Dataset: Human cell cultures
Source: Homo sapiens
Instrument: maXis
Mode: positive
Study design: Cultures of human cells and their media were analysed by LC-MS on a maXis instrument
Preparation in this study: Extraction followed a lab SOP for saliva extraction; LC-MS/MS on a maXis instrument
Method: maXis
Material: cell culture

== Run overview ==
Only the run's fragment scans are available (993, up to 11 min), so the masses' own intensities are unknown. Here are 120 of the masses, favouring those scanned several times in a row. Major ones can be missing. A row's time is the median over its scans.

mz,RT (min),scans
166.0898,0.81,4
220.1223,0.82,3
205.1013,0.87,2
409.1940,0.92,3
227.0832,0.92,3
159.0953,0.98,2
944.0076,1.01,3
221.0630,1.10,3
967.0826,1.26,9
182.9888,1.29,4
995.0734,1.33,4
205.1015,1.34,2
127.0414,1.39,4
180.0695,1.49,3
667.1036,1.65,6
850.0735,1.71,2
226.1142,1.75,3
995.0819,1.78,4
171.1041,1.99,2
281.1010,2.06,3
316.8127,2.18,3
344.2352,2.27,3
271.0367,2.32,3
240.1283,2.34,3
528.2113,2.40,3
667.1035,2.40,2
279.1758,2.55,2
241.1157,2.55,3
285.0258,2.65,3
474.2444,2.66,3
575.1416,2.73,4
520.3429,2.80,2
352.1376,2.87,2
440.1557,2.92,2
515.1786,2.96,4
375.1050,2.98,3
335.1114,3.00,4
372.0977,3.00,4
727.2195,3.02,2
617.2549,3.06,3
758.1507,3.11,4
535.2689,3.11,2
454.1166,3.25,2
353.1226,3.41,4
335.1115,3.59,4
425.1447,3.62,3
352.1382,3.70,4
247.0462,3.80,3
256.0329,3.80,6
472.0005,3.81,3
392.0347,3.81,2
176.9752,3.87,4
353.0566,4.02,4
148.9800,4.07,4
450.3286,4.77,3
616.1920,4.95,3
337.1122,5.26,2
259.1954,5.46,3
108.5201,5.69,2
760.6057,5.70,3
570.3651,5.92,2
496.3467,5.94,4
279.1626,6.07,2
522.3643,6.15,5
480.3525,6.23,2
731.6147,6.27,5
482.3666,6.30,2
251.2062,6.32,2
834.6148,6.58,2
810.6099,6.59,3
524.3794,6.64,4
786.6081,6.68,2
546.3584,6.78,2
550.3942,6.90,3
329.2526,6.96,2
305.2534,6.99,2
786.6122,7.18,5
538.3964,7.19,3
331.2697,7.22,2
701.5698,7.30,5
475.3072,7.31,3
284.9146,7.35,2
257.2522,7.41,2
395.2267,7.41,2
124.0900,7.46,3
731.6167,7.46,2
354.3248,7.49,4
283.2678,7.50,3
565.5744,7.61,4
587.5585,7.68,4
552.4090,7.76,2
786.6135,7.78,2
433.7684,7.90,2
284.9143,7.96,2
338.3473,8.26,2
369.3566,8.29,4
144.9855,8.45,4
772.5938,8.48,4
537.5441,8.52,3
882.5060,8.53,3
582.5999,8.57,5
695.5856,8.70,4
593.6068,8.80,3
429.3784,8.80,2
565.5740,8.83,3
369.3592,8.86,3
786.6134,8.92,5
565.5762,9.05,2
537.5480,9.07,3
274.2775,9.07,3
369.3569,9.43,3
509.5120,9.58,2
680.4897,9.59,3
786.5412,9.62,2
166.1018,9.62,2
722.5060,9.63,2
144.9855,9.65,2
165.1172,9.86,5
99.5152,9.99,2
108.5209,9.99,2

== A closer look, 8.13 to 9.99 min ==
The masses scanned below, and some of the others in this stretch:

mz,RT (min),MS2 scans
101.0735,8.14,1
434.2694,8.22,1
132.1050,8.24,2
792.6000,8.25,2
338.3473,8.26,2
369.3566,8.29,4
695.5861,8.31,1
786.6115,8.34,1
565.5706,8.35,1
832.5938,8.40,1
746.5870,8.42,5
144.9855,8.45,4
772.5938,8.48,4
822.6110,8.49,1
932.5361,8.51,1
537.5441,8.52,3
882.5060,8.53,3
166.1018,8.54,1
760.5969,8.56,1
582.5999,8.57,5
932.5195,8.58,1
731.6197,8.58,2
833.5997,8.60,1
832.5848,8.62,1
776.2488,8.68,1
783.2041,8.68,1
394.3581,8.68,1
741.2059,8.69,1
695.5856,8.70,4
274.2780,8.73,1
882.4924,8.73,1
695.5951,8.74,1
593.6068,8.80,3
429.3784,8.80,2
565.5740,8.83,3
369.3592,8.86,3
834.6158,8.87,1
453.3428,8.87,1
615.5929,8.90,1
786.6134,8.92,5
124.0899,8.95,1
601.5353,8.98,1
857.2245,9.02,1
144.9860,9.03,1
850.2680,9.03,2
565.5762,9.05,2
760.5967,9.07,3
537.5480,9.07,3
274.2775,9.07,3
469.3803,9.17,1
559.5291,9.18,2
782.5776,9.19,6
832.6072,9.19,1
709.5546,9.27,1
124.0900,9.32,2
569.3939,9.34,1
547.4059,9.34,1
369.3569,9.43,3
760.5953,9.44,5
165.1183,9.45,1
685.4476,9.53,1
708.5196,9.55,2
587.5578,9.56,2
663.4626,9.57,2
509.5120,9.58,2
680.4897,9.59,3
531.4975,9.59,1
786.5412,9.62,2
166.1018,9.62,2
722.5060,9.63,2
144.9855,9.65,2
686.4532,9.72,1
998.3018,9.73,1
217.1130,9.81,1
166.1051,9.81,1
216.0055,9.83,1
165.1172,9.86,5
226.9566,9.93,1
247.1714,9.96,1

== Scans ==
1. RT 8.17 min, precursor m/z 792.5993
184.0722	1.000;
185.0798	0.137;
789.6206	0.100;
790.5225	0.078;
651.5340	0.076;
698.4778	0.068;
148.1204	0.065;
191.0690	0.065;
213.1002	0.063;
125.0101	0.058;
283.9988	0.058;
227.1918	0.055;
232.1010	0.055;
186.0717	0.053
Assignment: Level 3: PC O-38:6 | C46H82NO7P | [M+H]+. Sum composition; the individual chains are not resolved.
Peak assignments:
  m/z 191.0690 C11H11O3+
  m/z 185.0798 C9H13O4+
  m/z 184.0722 C5H15NO4P+

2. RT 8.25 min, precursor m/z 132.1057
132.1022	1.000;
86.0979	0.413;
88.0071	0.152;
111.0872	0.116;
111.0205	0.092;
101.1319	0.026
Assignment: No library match. No formula scored well.

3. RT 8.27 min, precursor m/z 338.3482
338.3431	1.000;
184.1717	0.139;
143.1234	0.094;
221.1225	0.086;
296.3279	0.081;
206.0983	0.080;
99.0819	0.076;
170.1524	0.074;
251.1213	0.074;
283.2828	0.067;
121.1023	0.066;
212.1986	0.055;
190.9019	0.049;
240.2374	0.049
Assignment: Best ion formula, uncertain: C22H44NO+. A better scan would help confirm this.

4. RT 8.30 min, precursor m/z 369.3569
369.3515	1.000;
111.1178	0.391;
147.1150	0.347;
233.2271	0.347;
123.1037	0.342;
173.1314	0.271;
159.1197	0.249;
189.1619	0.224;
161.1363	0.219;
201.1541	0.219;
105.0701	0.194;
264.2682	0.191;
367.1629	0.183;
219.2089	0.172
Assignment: Best ion formula, uncertain: C27H45+. The call may need more than this one scan.

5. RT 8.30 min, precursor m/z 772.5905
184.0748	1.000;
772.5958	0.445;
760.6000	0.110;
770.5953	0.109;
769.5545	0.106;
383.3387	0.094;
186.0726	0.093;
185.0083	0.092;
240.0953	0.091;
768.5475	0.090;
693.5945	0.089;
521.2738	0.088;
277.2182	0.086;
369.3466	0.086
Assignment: Best ion formula, uncertain: C43H83NO8P+.
Peak assignments:
  m/z 772.5958 precursor
  m/z 277.2182 C18H29O2+

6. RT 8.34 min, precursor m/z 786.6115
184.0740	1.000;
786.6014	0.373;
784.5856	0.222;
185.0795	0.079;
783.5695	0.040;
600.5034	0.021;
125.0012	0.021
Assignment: Composition C44H85NO8P+; not identified further. Class: Glycerophospholipids.
Peak assignments:
  m/z 786.6014 precursor
  m/z 184.0740 C5H15NO4P+

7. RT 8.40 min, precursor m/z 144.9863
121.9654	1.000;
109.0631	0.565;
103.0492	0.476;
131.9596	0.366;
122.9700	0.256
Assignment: Likely inorganic or metal-containing ion. A better scan would help confirm this.

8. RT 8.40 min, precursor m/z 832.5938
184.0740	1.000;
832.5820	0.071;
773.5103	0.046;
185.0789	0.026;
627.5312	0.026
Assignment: Ion C48H83NO8P+, likely [M+H]+ of C48H82NO8P; structure open. Class: Glycerophospholipids.
Peak assignments:
  m/z 832.5820 precursor
  m/z 773.5103 C45H74O8P+
  m/z 184.0740 C5H15NO4P+

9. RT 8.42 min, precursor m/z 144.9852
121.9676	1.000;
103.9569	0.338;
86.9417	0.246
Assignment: Best ion formula, uncertain: C5H2N2NaS+. A better scan would help confirm this. Some main peaks are unassigned, so the spectrum may be mixed.

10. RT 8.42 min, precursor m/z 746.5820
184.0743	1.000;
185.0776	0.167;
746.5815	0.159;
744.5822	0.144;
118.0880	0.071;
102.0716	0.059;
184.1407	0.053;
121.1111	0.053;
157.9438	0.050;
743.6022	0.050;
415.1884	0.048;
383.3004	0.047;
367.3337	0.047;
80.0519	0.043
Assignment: Ion C41H81NO8P+, likely [M+H]+ of C41H80NO8P; structure open. A better scan would help confirm this.
Peak assignments:
  m/z 746.5815 precursor
  m/z 383.3004 C26H39O2+
  m/z 367.3337 C27H43+
  m/z 184.0743 C5H15NO4P+
  m/z 118.0880 C5H12NO2+

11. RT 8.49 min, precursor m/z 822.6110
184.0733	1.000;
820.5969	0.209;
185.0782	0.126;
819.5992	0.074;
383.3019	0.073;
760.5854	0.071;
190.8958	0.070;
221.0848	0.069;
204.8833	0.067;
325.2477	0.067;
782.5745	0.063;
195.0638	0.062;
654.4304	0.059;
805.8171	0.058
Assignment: Composition C47H85NO8P+; not identified further.
Peak assignments:
  m/z 782.5745 C44H81NO8P+
  m/z 184.0733 C5H15NO4P+

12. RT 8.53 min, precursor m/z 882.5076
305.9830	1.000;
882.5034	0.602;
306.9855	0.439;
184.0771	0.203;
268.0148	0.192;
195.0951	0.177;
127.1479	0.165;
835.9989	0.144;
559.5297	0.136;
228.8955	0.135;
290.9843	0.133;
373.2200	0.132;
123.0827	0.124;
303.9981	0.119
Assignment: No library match. No formula scored well. Low-mass fragments fit 127.1479 C9H19+, 123.0827 C8H11O+.

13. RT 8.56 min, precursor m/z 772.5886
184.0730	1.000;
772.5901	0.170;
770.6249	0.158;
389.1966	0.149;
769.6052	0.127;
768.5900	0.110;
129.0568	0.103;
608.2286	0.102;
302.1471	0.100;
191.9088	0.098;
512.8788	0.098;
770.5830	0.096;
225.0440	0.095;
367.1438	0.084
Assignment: Best ion formula, uncertain: C43H83NO8P+. Class: Glycerophospholipids.
Peak assignments:
  m/z 772.5901 precursor
  m/z 184.0730 C5H15NO4P+
  m/z 129.0568 C6H9O3+

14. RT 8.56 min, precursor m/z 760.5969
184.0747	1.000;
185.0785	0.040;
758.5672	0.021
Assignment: Ion C42H83NO8P+, likely [M+H]+ of C42H82NO8P; structure open. Class: Glycerophospholipids.

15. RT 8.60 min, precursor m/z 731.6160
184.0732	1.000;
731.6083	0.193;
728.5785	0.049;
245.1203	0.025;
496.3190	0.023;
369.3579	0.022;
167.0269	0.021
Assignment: Best ion formula, uncertain: C41H84N2O6P+. Class: Sphingolipids. A better scan would help confirm this.
Peak assignments:
  m/z 731.6083 precursor
  m/z 184.0732 C5H15NO4P+

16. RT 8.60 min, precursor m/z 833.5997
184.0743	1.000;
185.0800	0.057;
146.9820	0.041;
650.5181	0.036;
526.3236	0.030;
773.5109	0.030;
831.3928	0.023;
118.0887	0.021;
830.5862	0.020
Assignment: Likely the lipid PC 40:7 (C48H82NO8P, [M+H]+). The selected precursor is its M+1 isotope peak.

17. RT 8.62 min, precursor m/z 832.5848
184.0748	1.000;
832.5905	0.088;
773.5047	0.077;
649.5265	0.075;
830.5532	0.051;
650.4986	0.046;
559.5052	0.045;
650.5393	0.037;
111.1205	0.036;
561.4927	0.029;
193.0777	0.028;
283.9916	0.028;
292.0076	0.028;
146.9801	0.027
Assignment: Ion C48H83NO8P+, likely [M+H]+ of C48H82NO8P; structure open. Class: Glycerophospholipids. A better scan would help confirm this.

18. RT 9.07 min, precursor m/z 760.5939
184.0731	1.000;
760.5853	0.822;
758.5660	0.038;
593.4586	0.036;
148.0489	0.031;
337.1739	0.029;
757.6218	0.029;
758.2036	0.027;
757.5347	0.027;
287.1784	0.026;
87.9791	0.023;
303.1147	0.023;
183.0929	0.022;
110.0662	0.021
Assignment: Lipid: PC 34:1 (C42H82NO8P, [M+H]+).
Peak assignments:
  m/z 760.5853 precursor
  m/z 184.0731 C5H15NO4P+

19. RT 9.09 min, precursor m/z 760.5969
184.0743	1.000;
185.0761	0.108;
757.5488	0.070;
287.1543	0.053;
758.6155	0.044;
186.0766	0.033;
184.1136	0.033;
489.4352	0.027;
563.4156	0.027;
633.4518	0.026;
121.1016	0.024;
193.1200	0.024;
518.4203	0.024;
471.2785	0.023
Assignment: Best ion formula, uncertain: C42H83NO8P+. Class: Glycerophospholipids.
Peak assignments:
  m/z 184.0743 C5H15NO4P+

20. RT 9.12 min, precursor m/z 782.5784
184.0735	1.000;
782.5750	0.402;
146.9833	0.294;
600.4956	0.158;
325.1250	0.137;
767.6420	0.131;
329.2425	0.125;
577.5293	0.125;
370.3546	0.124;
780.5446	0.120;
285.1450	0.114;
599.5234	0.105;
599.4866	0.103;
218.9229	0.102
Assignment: Likely the lipid PC 36:4 (C44H80NO8P, [M+H]+).
Peak assignments:
  m/z 782.5750 precursor
  m/z 577.5293 C34H74O4P+
  m/z 285.1450 C11H26O6P+
  m/z 184.0735 C5H15NO4P+
  m/z 146.9833 C4H4O4P+

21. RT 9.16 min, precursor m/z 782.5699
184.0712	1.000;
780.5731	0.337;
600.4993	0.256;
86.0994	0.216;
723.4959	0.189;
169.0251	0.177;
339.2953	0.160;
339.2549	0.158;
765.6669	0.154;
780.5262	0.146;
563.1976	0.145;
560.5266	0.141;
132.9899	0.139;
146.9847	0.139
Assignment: Best ion formula, uncertain: C44H81NO8P+.

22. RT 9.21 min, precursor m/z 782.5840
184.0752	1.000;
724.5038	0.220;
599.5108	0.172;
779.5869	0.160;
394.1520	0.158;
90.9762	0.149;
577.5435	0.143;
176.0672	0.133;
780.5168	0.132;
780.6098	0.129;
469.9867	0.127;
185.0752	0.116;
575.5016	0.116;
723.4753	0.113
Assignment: A weak lead: PC 36:4, C44H80NO8P, [M+H]+. A better scan would help confirm this.
Peak assignments:
  m/z 599.5108 C39H67O4+

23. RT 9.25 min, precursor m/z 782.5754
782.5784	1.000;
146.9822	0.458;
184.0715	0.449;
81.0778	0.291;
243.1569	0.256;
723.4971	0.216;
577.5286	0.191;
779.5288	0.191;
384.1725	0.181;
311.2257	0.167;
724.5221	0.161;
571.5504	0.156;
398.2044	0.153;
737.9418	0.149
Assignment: Best ion formula, uncertain: C44H81NO8P+.

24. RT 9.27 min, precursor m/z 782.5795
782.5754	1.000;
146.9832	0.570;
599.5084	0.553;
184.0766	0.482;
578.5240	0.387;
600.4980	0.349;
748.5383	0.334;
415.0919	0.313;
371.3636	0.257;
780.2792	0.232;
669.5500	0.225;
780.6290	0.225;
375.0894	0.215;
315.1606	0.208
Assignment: A weak lead: PC 36:4, C44H80NO8P, [M+H]+. A better scan would help confirm this.
Peak assignments:
  m/z 782.5754 precursor
  m/z 748.5383 C43H75NO7P+
  m/z 599.5084 C39H67O4+
  m/z 578.5240 C33H73NO4P+
  m/z 184.0766 C12H10NO+
  m/z 146.9832 C4H4O4P+

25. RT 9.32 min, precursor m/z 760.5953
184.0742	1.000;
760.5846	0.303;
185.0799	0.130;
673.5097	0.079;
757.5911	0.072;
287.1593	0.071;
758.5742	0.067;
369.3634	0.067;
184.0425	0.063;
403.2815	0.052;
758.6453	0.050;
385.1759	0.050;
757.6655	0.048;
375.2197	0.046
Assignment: Best ion formula, uncertain: C42H83NO8P+. Class: Glycerophospholipids.
Peak assignments:
  m/z 760.5846 precursor
  m/z 184.0742 C5H15NO4P+

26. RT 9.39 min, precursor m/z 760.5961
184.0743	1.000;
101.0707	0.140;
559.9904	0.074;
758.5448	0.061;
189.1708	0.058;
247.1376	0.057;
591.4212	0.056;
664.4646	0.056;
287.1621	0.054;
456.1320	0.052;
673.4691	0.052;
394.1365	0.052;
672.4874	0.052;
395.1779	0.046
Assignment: A weak lead: PC 34:1, C42H82NO8P, [M+H]+.
Peak assignments:
  m/z 287.1621 C11H28O6P+
  m/z 184.0743 C5H15NO4P+

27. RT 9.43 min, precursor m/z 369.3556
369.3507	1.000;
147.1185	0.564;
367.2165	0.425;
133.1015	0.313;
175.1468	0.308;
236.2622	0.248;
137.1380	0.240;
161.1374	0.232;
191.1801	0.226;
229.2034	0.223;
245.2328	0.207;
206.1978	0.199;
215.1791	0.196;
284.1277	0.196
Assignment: Best ion formula, uncertain: C27H45+. A better scan would help confirm this.

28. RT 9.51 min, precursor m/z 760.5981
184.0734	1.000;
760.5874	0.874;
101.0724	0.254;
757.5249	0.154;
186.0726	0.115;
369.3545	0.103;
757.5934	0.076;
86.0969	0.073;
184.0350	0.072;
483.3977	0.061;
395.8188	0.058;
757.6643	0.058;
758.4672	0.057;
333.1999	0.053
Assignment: A weak lead: PC 34:1, C42H82NO8P, [M+H]+. A better scan would help confirm this.
Peak assignments:
  m/z 760.5874 precursor
  m/z 483.3977 C29H56O3P+
  m/z 369.3545 C27H45+
  m/z 184.0734 C5H15NO4P+
  m/z 86.0969 C5H12N+

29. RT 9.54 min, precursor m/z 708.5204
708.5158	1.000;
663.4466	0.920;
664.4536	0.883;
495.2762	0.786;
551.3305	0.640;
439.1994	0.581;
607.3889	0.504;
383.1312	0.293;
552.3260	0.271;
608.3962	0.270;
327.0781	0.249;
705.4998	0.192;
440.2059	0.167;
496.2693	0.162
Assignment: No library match. Tentative formulas, best first: C37H75NO9P+ 0.28.

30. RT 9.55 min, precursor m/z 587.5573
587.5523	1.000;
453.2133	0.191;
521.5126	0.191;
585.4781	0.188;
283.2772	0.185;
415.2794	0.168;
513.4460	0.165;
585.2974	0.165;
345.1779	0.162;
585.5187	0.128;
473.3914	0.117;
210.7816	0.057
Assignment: Best ion formula, uncertain: C36H72N2NaO2+. This ion alone may not settle the call.

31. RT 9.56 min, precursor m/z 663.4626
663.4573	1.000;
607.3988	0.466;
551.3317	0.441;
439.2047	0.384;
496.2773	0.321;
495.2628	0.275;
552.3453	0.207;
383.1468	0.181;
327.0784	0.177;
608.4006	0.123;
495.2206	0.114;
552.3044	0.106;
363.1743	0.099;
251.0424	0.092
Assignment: Best ion formula, uncertain: C42H64O4P+. Class: Organic phosphoric acids and derivatives.
Structure candidates for C42H63O4P [M+H]+, most likely first:
  Tris(2,4-di-tert-butylphenyl)phosphate, CC(C)(C)c1ccc(OP(=O)(Oc2ccc(C(C)(C)C)cc2C(C)(C)C)Oc2ccc(C(C)(C)C)cc2C(C)(C)C)c(C(C)(C)C)c1, p=0.21
  not listed, p=0.79
Peak assignments:
  m/z 663.4573 precursor
  m/z 607.3988 C38H56O4P+
  m/z 551.3317 C34H48O4P+
  m/z 495.2628 C30H40O4P+
  m/z 439.2047 C26H32O4P+

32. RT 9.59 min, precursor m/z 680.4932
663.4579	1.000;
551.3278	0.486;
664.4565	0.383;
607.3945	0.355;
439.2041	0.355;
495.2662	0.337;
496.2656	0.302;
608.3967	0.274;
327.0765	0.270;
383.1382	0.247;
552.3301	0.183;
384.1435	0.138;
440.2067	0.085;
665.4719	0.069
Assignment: Best ion formula, uncertain: C42H67NO4P+. Class: Organic phosphoric acids and derivatives. A better scan would help confirm this.
Peak assignments:
  m/z 664.4565 C41H63NO4P+
  m/z 663.4579 C42H64O4P+
  m/z 607.3945 C38H56O4P+
  m/z 551.3278 C34H48O4P+
  m/z 496.2656 C29H39NO4P+
  m/z 495.2662 C30H40O4P+
  m/z 439.2041 C26H32O4P+
  m/z 383.1382 C22H24O4P+
  m/z 327.0765 C18H16O4P+

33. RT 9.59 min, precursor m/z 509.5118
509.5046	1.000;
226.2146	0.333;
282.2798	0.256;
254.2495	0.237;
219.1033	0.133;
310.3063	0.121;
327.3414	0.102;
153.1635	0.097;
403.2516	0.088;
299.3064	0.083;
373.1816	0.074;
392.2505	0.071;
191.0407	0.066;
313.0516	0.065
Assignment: Best ion formula, uncertain: C32H65N2O2+. A better scan would help confirm this.

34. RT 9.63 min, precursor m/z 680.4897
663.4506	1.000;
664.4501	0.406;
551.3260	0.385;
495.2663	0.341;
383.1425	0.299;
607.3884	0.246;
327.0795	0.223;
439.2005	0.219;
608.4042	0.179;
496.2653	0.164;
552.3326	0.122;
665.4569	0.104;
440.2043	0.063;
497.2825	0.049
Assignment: Best ion formula, uncertain: C42H67NO4P+. Class: Organic phosphoric acids and derivatives.
Peak assignments:
  m/z 664.4501 C41H63NO4P+
  m/z 663.4506 C42H64O4P+
  m/z 607.3884 C38H56O4P+
  m/z 551.3260 C34H48O4P+
  m/z 497.2825 C30H42O4P+
  m/z 496.2653 C29H39NO4P+
  m/z 495.2663 C30H40O4P+
  m/z 439.2005 C26H32O4P+
  m/z 383.1425 C22H24O4P+

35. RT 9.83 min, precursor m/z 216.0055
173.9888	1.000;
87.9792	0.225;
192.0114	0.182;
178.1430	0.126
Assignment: Likely inorganic or metal-containing ion. A better scan would help confirm this.

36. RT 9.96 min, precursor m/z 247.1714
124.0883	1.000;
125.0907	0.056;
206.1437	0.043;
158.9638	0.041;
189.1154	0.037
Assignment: Composition C12H19N6+; not identified further.
Peak assignments:
  m/z 124.0883 C6H10N3+

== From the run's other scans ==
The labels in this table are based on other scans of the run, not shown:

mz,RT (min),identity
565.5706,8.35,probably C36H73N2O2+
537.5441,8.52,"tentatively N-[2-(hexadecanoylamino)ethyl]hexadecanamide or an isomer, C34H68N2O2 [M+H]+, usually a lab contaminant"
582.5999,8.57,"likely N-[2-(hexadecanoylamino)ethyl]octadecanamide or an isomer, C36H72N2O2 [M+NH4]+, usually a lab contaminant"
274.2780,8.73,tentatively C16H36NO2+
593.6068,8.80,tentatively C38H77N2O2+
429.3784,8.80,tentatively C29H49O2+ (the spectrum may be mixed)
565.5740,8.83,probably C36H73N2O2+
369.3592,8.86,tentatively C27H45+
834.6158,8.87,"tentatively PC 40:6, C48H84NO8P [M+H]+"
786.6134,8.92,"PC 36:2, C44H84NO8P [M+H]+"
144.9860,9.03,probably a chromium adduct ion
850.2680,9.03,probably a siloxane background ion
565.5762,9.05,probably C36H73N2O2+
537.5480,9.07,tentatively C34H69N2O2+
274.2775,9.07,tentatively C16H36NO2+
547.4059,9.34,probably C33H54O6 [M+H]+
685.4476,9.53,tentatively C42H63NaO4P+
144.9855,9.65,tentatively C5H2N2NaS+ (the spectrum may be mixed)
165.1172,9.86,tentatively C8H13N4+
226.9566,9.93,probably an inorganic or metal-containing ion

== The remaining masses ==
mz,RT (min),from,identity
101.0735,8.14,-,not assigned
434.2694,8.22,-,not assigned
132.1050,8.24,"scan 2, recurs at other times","not assigned (perhaps background, or a peak's tail)"
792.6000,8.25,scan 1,"PC O-38:6, C46H82NO7P [M+H]+"
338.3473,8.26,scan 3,tentatively C22H44NO+
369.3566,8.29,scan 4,tentatively C27H45+
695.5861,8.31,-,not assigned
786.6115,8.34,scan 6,C44H85NO8P+
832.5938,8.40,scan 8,probably C48H82NO8P [M+H]+
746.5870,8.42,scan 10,probably C41H80NO8P [M+H]+
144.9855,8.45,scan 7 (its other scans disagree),probably an inorganic or metal-containing ion
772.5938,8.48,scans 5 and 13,tentatively C43H83NO8P+
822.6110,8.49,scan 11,C47H85NO8P+
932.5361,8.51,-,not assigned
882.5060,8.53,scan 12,not assigned
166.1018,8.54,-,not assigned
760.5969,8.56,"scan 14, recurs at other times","probably C42H82NO8P [M+H]+ (perhaps background, or a peak's tail)"
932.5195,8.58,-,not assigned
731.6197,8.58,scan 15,tentatively C41H84N2O6P+
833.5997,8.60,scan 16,perhaps an isotope peak of C48H83NO8P+
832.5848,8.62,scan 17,probably C48H82NO8P [M+H]+
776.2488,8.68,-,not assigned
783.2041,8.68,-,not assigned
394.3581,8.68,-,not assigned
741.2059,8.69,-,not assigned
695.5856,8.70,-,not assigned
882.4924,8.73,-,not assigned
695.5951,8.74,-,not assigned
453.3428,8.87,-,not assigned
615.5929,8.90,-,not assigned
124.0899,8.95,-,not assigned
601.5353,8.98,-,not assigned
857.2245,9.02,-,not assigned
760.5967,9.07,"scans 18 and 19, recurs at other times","PC 34:1, C42H82NO8P [M+H]+ (perhaps background, or a peak's tail)"
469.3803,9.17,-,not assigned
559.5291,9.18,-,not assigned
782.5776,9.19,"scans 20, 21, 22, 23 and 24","likely PC 36:4, C44H80NO8P [M+H]+"
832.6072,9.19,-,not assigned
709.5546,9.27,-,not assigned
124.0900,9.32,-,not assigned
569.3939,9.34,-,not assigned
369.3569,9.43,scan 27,tentatively C27H45+
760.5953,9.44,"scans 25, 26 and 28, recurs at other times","tentatively PC 34:1, C42H82NO8P [M+H]+ (perhaps background, or a peak's tail)"
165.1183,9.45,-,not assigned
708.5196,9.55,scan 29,not assigned
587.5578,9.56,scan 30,tentatively C36H72N2NaO2+
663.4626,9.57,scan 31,tentatively C42H64O4P+
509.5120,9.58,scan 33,tentatively C32H65N2O2+
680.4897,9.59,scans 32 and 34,tentatively C42H67NO4P+
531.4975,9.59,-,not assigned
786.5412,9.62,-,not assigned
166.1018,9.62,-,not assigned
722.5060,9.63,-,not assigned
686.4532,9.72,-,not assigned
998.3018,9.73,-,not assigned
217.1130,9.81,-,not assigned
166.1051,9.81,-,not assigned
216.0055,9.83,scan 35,probably an inorganic or metal-containing ion
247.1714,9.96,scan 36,C12H19N6+